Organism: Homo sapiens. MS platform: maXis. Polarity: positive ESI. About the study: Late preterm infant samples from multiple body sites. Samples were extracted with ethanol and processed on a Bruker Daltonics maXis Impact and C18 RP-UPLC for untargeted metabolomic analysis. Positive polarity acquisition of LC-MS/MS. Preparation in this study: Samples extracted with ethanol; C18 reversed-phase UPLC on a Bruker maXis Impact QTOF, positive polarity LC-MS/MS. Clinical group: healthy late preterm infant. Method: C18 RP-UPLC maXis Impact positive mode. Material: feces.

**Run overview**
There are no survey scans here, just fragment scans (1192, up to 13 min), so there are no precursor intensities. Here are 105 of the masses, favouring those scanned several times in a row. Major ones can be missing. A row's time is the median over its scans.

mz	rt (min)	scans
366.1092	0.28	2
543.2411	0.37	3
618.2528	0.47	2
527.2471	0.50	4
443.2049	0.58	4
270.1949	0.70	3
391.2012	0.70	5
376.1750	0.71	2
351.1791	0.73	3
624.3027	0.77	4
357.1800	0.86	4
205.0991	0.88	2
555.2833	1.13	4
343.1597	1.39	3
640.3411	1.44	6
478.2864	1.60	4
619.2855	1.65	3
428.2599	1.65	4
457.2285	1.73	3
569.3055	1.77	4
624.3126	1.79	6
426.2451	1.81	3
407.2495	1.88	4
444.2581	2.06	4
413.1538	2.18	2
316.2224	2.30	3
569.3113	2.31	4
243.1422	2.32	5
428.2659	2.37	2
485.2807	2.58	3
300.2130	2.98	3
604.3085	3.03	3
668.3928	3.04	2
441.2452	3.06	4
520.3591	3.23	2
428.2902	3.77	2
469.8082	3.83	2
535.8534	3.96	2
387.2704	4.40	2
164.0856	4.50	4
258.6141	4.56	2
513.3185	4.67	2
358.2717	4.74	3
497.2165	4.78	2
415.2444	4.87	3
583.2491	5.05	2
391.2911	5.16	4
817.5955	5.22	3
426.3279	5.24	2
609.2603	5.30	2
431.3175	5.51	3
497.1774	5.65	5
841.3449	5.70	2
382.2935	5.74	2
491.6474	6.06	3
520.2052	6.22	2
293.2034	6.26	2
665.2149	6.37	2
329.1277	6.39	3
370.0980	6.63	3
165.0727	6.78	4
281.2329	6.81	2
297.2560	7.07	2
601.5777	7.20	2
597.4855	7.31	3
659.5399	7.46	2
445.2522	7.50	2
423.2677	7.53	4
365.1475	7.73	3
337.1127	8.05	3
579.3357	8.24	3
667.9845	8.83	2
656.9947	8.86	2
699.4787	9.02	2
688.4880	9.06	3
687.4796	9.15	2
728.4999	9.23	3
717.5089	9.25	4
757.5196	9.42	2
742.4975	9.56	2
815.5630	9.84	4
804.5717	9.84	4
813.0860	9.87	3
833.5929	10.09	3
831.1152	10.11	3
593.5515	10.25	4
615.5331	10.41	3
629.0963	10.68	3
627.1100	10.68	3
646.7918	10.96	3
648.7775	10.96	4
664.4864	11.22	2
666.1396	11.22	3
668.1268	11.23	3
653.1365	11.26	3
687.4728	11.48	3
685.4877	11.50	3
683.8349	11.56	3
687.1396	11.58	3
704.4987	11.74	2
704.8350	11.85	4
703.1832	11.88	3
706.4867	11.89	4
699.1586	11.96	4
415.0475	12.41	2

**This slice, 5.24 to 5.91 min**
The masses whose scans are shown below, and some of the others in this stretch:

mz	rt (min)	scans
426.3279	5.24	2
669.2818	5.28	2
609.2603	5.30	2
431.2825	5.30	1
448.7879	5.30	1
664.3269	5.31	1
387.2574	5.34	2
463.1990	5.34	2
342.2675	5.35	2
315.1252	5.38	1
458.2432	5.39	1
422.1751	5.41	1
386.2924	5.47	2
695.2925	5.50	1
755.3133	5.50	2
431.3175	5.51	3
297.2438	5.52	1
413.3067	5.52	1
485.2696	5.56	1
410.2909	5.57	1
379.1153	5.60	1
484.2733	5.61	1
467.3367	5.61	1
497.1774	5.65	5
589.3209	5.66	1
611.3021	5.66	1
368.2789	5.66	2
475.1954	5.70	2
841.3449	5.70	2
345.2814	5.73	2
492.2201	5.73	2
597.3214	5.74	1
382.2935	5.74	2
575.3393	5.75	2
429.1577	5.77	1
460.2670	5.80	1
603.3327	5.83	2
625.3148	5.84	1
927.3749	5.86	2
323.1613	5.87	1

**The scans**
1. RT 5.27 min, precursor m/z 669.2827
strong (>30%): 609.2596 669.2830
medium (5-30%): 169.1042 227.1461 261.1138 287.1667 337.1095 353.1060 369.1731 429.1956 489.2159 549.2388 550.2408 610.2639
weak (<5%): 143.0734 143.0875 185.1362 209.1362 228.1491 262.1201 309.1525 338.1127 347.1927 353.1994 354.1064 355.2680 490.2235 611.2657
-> Neutral losses: C2H4O2 to 609.2596, C6H12O6 to 489.2159.

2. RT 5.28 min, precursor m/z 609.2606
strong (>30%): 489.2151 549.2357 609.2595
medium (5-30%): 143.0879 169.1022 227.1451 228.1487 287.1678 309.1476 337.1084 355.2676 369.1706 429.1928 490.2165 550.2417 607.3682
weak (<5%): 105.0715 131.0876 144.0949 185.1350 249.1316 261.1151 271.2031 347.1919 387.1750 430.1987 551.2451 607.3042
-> Neutral losses: C2H4O2 to 549.2357, C6H12O6 to 429.1928.

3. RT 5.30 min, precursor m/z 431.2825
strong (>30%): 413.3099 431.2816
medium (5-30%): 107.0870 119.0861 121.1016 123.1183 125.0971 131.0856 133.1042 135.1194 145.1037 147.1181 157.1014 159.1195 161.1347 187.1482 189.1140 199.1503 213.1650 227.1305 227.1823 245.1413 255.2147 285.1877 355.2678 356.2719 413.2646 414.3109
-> By mass alone: 123.1183 C9H15+, 107.0870 C8H11+.

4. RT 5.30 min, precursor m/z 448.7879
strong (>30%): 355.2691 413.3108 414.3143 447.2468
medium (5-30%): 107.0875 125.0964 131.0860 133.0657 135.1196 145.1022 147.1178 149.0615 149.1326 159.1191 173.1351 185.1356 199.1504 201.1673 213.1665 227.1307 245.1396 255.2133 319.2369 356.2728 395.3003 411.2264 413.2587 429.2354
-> By mass alone: 107.0875 C8H11+.

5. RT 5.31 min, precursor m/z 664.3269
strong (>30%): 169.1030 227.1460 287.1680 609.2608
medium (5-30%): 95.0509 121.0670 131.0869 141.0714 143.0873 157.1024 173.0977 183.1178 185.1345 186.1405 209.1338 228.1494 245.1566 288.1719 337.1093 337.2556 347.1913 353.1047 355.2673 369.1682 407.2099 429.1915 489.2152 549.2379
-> Tentative composition C30H50NO15+. This ion alone may not settle the call. (p = 0.58).
Assigned peaks:
- 95.0509 C6H7O+
- 131.0869 C10H11+
- 141.0714 C11H9+
- 143.0873 C11H11+
- 157.1024 C12H13+
- 169.1030 C13H13+
- 173.0977 C12H13O+
- 183.1178 C14H15+
- 185.1345 C14H17+
- 209.1338 C16H17+
- 227.1460 C16H19O+
- 245.1566 C16H21O2+
- 337.1093 C20H17O5+
- 355.2673 C24H35O2+
- 407.2099 C22H31O7+
- 489.2152 C19H37O14+ (loss of C11H13NO)
- 549.2379 C28H37O11+

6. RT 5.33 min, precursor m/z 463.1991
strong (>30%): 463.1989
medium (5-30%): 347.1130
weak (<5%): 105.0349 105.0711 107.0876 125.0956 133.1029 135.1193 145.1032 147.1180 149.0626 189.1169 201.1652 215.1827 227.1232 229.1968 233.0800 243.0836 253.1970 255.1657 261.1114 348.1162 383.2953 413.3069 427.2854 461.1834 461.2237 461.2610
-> Tentative composition C22H32NaO9+. A better scan would help confirm this. (p = 0.74).
Assigned peaks:
- 105.0349 C7H5O+
- 105.0711 C8H9+
- 107.0876 C8H11+
- 133.1029 C10H13+
- 145.1032 C11H13+
- 147.1180 C11H15+
- 201.1652 C15H21+
- 227.1232 C10H20NaO4+
- 229.1968 C17H25+
- 253.1970 C19H25+
- 347.1130 C16H20NaO7+ (loss of C6H12O2)
- 463.1989 precursor

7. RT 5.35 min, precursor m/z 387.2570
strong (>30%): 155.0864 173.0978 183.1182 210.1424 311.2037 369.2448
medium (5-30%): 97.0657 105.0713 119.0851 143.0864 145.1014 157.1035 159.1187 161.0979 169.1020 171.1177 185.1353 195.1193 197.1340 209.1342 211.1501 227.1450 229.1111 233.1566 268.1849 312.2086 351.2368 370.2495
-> Composition C24H35O4+; not identified further. (p = 1.00).
Assigned peaks:
- 97.0657 C6H9O+
- 105.0713 C8H9+
- 119.0851 C9H11+
- 143.0864 C11H11+
- 145.1014 C11H13+
- 155.0864 C12H11+
- 159.1187 C12H15+
- 161.0979 C11H13O+
- 169.1020 C13H13+
- 171.1177 C13H15+
- 173.0978 C12H13O+
- 183.1182 C14H15+
- 195.1193 C15H15+ (loss of C9H20O4)
- 197.1340 C15H17+ (loss of C9H18O4)
- 209.1342 C16H17+ (loss of C8H18O4)
- 211.1501 C16H19+ (loss of C8H16O4)
- 227.1450 C16H19O+ (loss of C8H16O3)
- 233.1566 C15H21O2+ (loss of C9H14O2)
- 311.2037 C21H27O2+ (loss of C3H8O2)
- 369.2448 C24H33O3+ (loss of H2O)
Ranked candidates:
- 12alpha-hydroxy-3-oxochola-4,6-dien-24-oate, CC(CCC(=O)O)C1CCC2C3C=CC4=CC(=O)CCC4(C)C3CC(O)C12C as [M+H]+, p=30%
- 7alpha,12alpha-dihydroxy-3-oxochol-4-en-24-oate, CC(CCC(=O)O)C1CCC2C3C(O)CC4=CC(=O)CCC4(C)C3CC(O)C12C as [M+H-H2O]+, p=5%
- other, p=65%

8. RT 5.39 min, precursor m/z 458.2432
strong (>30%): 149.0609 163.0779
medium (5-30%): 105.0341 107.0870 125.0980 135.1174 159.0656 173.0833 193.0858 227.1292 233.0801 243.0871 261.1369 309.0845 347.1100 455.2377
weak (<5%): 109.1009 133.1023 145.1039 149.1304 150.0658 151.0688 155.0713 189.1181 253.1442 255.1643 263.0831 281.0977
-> Ion C22H36NO9+, likely [M+NH4]+ of C22H32O9; structure open. A better scan would help confirm this. (p = 0.78).
Assigned peaks:
- 105.0341 C7H5O+
- 107.0870 C8H11+
- 125.0980 C8H13O+
- 133.1023 C10H13+
- 135.1174 C10H15+
- 149.0609 C9H9O2+
- 155.0713 C8H11O3+
- 159.0656 C7H11O4+
- 193.0858 C11H13O3+
- 227.1292 C12H19O4+
- 233.0801 C13H13O4+
- 243.0871 C11H15O6+

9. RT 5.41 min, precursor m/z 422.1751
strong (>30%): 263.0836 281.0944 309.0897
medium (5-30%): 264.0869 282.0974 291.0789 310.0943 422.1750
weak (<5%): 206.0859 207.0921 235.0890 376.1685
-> Ion C23H24N3O5+, likely [M+H]+ of C23H23N3O5; structure open. (p = 0.90).
Ranked candidates for C23H23N3O5 [M+H]+:
- CC(C)CC(NC(=O)c1cc2c([nH]c3ccccc32)c(-c2ccc(CO)o2)n1)C(=O)O (in silico), p=11%
- CCC(C)C(NC(=O)c1cc2c([nH]c3ccccc32)c(-c2ccc(CO)o2)n1)C(=O)O (in silico), p=8%
- other, p=81%

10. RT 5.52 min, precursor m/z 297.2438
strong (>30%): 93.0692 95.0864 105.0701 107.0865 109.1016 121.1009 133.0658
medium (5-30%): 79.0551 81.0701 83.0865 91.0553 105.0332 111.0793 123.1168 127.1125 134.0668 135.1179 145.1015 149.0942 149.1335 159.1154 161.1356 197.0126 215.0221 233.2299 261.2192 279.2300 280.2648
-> Tentative composition C18H33O3+. (p = 0.75).
Assigned peaks:
- 79.0551 C6H7+
- 81.0701 C6H9+
- 83.0865 C6H11+
- 91.0553 C7H7+
- 93.0692 C7H9+
- 95.0864 C7H11+
- 105.0332 C7H5O+
- 105.0701 C8H9+
- 107.0865 C8H11+ (loss of C10H22O3)
- 109.1016 C8H13+ (loss of C10H20O3)
- 111.0793 C7H11O+ (loss of C11H22O2)
- 121.1009 C9H13+ (loss of C9H20O3)
- 123.1168 C9H15+ (loss of C9H18O3)
- 127.1125 C8H15O+ (loss of C10H18O2)
- 133.0658 C9H9O+
- 135.1179 C10H15+ (loss of C8H18O3)
- 145.1015 C11H13+
- 149.1335 C11H17+ (loss of C7H16O3)
- 159.1154 C12H15+
- 261.2192 C18H29O+ (loss of 2 H2O)
- 279.2300 C18H31O2+ (loss of H2O)

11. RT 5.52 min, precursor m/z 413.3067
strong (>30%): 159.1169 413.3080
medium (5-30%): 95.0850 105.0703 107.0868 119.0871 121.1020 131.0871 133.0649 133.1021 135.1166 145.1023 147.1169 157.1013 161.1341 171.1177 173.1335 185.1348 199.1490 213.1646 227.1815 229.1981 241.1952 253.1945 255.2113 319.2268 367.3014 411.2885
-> Composition C27H41O3+; not identified further. (p = 1.00).
Assigned peaks:
- 95.0850 C7H11+
- 105.0703 C8H9+
- 107.0868 C8H11+
- 119.0871 C9H11+
- 121.1020 C9H13+
- 131.0871 C10H11+
- 133.0649 C9H9O+
- 133.1021 C10H13+
- 135.1166 C10H15+
- 145.1023 C11H13+
- 147.1169 C11H15+
- 157.1013 C12H13+
- 159.1169 C12H15+
- 161.1341 C12H17+
- 171.1177 C13H15+
- 173.1335 C13H17+
- 185.1348 C14H17+
- 199.1490 C15H19+
- 213.1646 C16H21+
- 227.1815 C17H23+ (loss of C10H18O3)
- 229.1981 C17H25+ (loss of C10H16O3)
- 241.1952 C18H25+ (loss of C9H16O3)
- 253.1945 C19H25+ (loss of C8H16O3)
- 255.2113 C19H27+ (loss of C8H14O3)
- 319.2268 C20H31O3+ (loss of C7H10)
- 367.3014 C26H39O+ (loss of CH2O2)
- 413.3080 precursor

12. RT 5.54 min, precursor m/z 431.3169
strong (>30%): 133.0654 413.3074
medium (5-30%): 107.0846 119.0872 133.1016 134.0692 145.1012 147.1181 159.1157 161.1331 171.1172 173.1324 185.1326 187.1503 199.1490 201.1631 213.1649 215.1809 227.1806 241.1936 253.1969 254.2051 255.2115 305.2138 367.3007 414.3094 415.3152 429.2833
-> Composition C27H43O4+; not identified further. (p = 1.00).
Assigned peaks:
- 107.0846 C8H11+
- 119.0872 C9H11+
- 133.0654 C9H9O+
- 133.1016 C10H13+
- 145.1012 C11H13+
- 147.1181 C11H15+
- 159.1157 C12H15+
- 161.1331 C12H17+
- 171.1172 C13H15+
- 173.1324 C13H17+
- 185.1326 C14H17+
- 187.1503 C14H19+
- 199.1490 C15H19+
- 201.1631 C15H21+
- 213.1649 C16H21+
- 215.1809 C16H23+
- 227.1806 C17H23+
- 241.1936 C18H25+ (loss of C9H18O4)
- 253.1969 C19H25+ (loss of C8H18O4)
- 255.2115 C19H27+ (loss of C8H16O4)
- 305.2138 C19H29O3+ (loss of C8H14O)
- 367.3007 C26H39O+ (loss of CH2O2 + H2O)
- 413.3074 C27H41O3+ (loss of H2O)

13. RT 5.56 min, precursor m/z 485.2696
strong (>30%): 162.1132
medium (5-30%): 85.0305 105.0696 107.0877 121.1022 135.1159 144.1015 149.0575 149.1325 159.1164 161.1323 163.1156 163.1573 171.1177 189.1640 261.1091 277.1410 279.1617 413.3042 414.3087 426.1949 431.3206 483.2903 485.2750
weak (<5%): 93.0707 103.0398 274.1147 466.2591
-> Neutral losses: C3H9N to 426.1949. By mass alone: 163.1573 C6H19N4O+, 121.1022 C9H13+, 85.0305 C4H5O2+.

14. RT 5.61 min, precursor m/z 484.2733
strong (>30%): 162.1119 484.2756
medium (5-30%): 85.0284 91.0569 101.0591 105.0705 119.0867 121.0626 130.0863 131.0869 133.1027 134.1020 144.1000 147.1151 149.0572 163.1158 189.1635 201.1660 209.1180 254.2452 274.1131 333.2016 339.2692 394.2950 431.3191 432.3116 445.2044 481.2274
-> No confident match or formula.

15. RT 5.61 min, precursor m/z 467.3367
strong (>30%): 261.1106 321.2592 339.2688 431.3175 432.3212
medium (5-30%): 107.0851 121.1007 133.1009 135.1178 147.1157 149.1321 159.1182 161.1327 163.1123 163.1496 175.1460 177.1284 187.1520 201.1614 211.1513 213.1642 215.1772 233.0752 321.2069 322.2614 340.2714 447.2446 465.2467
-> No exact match. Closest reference: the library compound, CC(CCC(=O)OCCCO)C1CCC2C3C(O)CC4CC(O)CCC4(C)C3CCC12C ([M+H]+ 451.3418), shifted by +15.9949 (+O). (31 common, 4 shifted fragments) That gives C27H46O6 ([M+H]+). Probably an extra oxygen (hydroxylated or oxidized form); the site is not known. Treat the relationship as a lead only.
Assigned peaks:
- 107.0851 C8H11+
- 121.1007 C9H13+
- 133.1009 C10H13+
- 135.1178 C10H15+
- 147.1157 C11H15+
- 149.1321 C11H17+
- 159.1182 C12H15+
- 161.1327 C12H17+
- 163.1123 C11H15O+
- 163.1496 C12H19+
- 177.1284 C12H17O+
- 213.1642 C16H21+
- 321.2069 C19H29O4+ (loss of C8H18O2)
- 321.2592 C24H33+
- 339.2688 C24H35O+
- 431.3175 C27H43O4+ (loss of 2 H2O)

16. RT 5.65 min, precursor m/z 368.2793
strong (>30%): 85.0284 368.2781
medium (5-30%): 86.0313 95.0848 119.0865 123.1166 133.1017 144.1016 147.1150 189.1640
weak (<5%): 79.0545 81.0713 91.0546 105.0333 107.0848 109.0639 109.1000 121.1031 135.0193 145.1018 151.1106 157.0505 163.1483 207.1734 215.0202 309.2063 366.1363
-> acylcarnitine; CAR 14:2; C21H37NO4; [M+H]+.
Assigned peaks:
- 79.0545 C6H7+
- 81.0713 C6H9+
- 85.0284 C4H5O2+
- 95.0848 C7H11+
- 107.0848 C8H11+
- 119.0865 C9H11+
- 123.1166 C9H15+
- 133.1017 C10H13+
- 144.1016 C7H14NO2+
- 157.0505 C7H9O4+
- 163.1483 C12H19+
- 189.1640 C14H21+ (loss of C7H17NO4)
- 368.2781 precursor

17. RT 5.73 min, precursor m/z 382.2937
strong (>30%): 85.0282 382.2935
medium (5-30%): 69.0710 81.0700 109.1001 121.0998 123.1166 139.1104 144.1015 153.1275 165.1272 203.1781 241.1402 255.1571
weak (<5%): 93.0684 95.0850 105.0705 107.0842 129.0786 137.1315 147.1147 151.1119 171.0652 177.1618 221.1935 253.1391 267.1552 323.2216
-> Level 3: CAR 15:2 | C22H39NO4 | [M+H]+.
Assigned peaks:
- 69.0710 C5H9+
- 81.0700 C6H9+
- 85.0282 C4H5O2+
- 93.0684 C7H9+
- 95.0850 C7H11+
- 105.0705 C8H9+
- 107.0842 C8H11+
- 109.1001 C8H13+
- 121.0998 C9H13+
- 123.1166 C9H15+
- 137.1315 C10H17+
- 139.1104 C9H15O+
- 144.1015 C7H14NO2+
- 151.1119 C10H15O+
- 153.1275 C10H17O+
- 165.1272 C11H17O+
- 171.0652 C8H11O4+
- 203.1781 C15H23+ (loss of C7H17NO4)
- 255.1571 C14H23O4+ (loss of C8H17N)
- 323.2216 C19H31O4+ (loss of C3H9N)
- 382.2935 precursor

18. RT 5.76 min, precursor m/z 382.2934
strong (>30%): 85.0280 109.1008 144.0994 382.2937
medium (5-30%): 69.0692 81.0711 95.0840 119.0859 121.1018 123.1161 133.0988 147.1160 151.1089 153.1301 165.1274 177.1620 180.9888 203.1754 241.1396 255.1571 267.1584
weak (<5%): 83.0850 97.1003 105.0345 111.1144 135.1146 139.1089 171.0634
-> Composition C22H40NO4+; not identified further. (p = 1.00).
Assigned peaks:
- 69.0692 C5H9+
- 81.0711 C6H9+
- 85.0280 C4H5O2+
- 95.0840 C7H11+
- 105.0345 C7H5O+
- 109.1008 C8H13+
- 119.0859 C9H11+
- 121.1018 C9H13+
- 123.1161 C9H15+
- 147.1160 C11H15+
- 165.1274 C11H17O+
- 177.1620 C13H21+
- 255.1571 C14H23O4+ (loss of C8H17N)
- 267.1584 C15H23O4+ (loss of C7H17N)
- 382.2937 precursor

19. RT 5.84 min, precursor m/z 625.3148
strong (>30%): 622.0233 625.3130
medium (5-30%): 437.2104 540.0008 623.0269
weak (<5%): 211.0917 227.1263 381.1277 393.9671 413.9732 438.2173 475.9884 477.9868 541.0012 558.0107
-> Tentative composition C30H50NaO12+. A better scan would help confirm this. Some main peaks are unassigned, so the spectrum may be mixed.

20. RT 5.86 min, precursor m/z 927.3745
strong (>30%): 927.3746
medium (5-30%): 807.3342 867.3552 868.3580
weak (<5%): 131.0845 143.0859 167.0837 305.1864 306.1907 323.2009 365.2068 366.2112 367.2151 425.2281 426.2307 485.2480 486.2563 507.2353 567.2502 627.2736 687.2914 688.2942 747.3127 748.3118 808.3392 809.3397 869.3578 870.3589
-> Neutral losses: C2H4O2 to 867.3552, C6H12O6 to 747.3127.

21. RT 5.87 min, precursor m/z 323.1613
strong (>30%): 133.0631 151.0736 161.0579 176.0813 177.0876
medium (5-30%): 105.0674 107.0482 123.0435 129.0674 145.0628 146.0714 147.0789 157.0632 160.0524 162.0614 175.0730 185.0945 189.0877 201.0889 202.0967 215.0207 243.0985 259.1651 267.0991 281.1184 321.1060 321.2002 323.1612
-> Ranked ion formulas (unconfirmed): C19H24NaO3+, score 0.08.

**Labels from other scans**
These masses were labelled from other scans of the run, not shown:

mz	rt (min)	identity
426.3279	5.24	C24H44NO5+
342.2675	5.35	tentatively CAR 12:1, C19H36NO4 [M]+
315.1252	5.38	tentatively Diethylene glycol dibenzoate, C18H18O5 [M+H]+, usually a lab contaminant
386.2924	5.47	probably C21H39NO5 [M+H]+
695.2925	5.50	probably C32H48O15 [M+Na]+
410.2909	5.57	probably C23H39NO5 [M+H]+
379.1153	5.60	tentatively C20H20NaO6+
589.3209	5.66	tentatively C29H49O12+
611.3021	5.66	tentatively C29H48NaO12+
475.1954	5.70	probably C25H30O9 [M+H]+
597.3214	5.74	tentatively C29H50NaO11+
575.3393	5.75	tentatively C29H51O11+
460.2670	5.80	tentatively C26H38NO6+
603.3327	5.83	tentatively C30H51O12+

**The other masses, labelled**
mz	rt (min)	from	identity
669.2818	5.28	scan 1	not assigned
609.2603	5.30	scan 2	not assigned
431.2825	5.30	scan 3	not assigned
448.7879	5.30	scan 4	not assigned
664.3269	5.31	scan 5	tentatively C30H50NO15+
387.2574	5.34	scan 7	C24H35O4+
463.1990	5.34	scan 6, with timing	probably [M+Na]+ of the molecule that gives 458.2432 (C22H32O9)
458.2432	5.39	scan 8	probably C22H32O9 [M+NH4]+
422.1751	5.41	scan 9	probably C23H23N3O5 [M+H]+
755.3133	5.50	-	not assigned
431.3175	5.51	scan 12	C27H43O4+
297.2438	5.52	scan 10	tentatively C18H33O3+
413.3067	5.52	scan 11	C27H41O3+
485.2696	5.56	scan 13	not assigned
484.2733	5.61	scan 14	not assigned
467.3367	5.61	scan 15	probably C27H46O6 [M+H]+
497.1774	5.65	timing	probably [M+Na]+ of the molecule that gives 475.1954 (C25H30O9)
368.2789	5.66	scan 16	CAR 14:2, C21H37NO4 [M+H]+
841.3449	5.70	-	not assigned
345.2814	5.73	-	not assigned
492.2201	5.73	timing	probably [M+NH4]+ of the molecule that gives 475.1954 (C25H30O9)
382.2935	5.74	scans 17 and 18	CAR 15:2, C22H39NO4 [M+H]+
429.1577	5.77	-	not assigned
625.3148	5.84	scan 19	tentatively C30H50NaO12+ (the spectrum may be mixed)
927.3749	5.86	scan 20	not assigned
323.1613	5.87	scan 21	not assigned

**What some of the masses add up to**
- At 5.39 min, 2 masses probably come from one molecule, C22H32O9: 458.2432 [M+NH4]+ and 463.1990 [M+Na]+.
- At 5.70 min, 3 masses probably come from one molecule, C25H30O9: 475.1954 [M+H]+, 497.1774 [M+Na]+ and 492.2201 [M+NH4]+.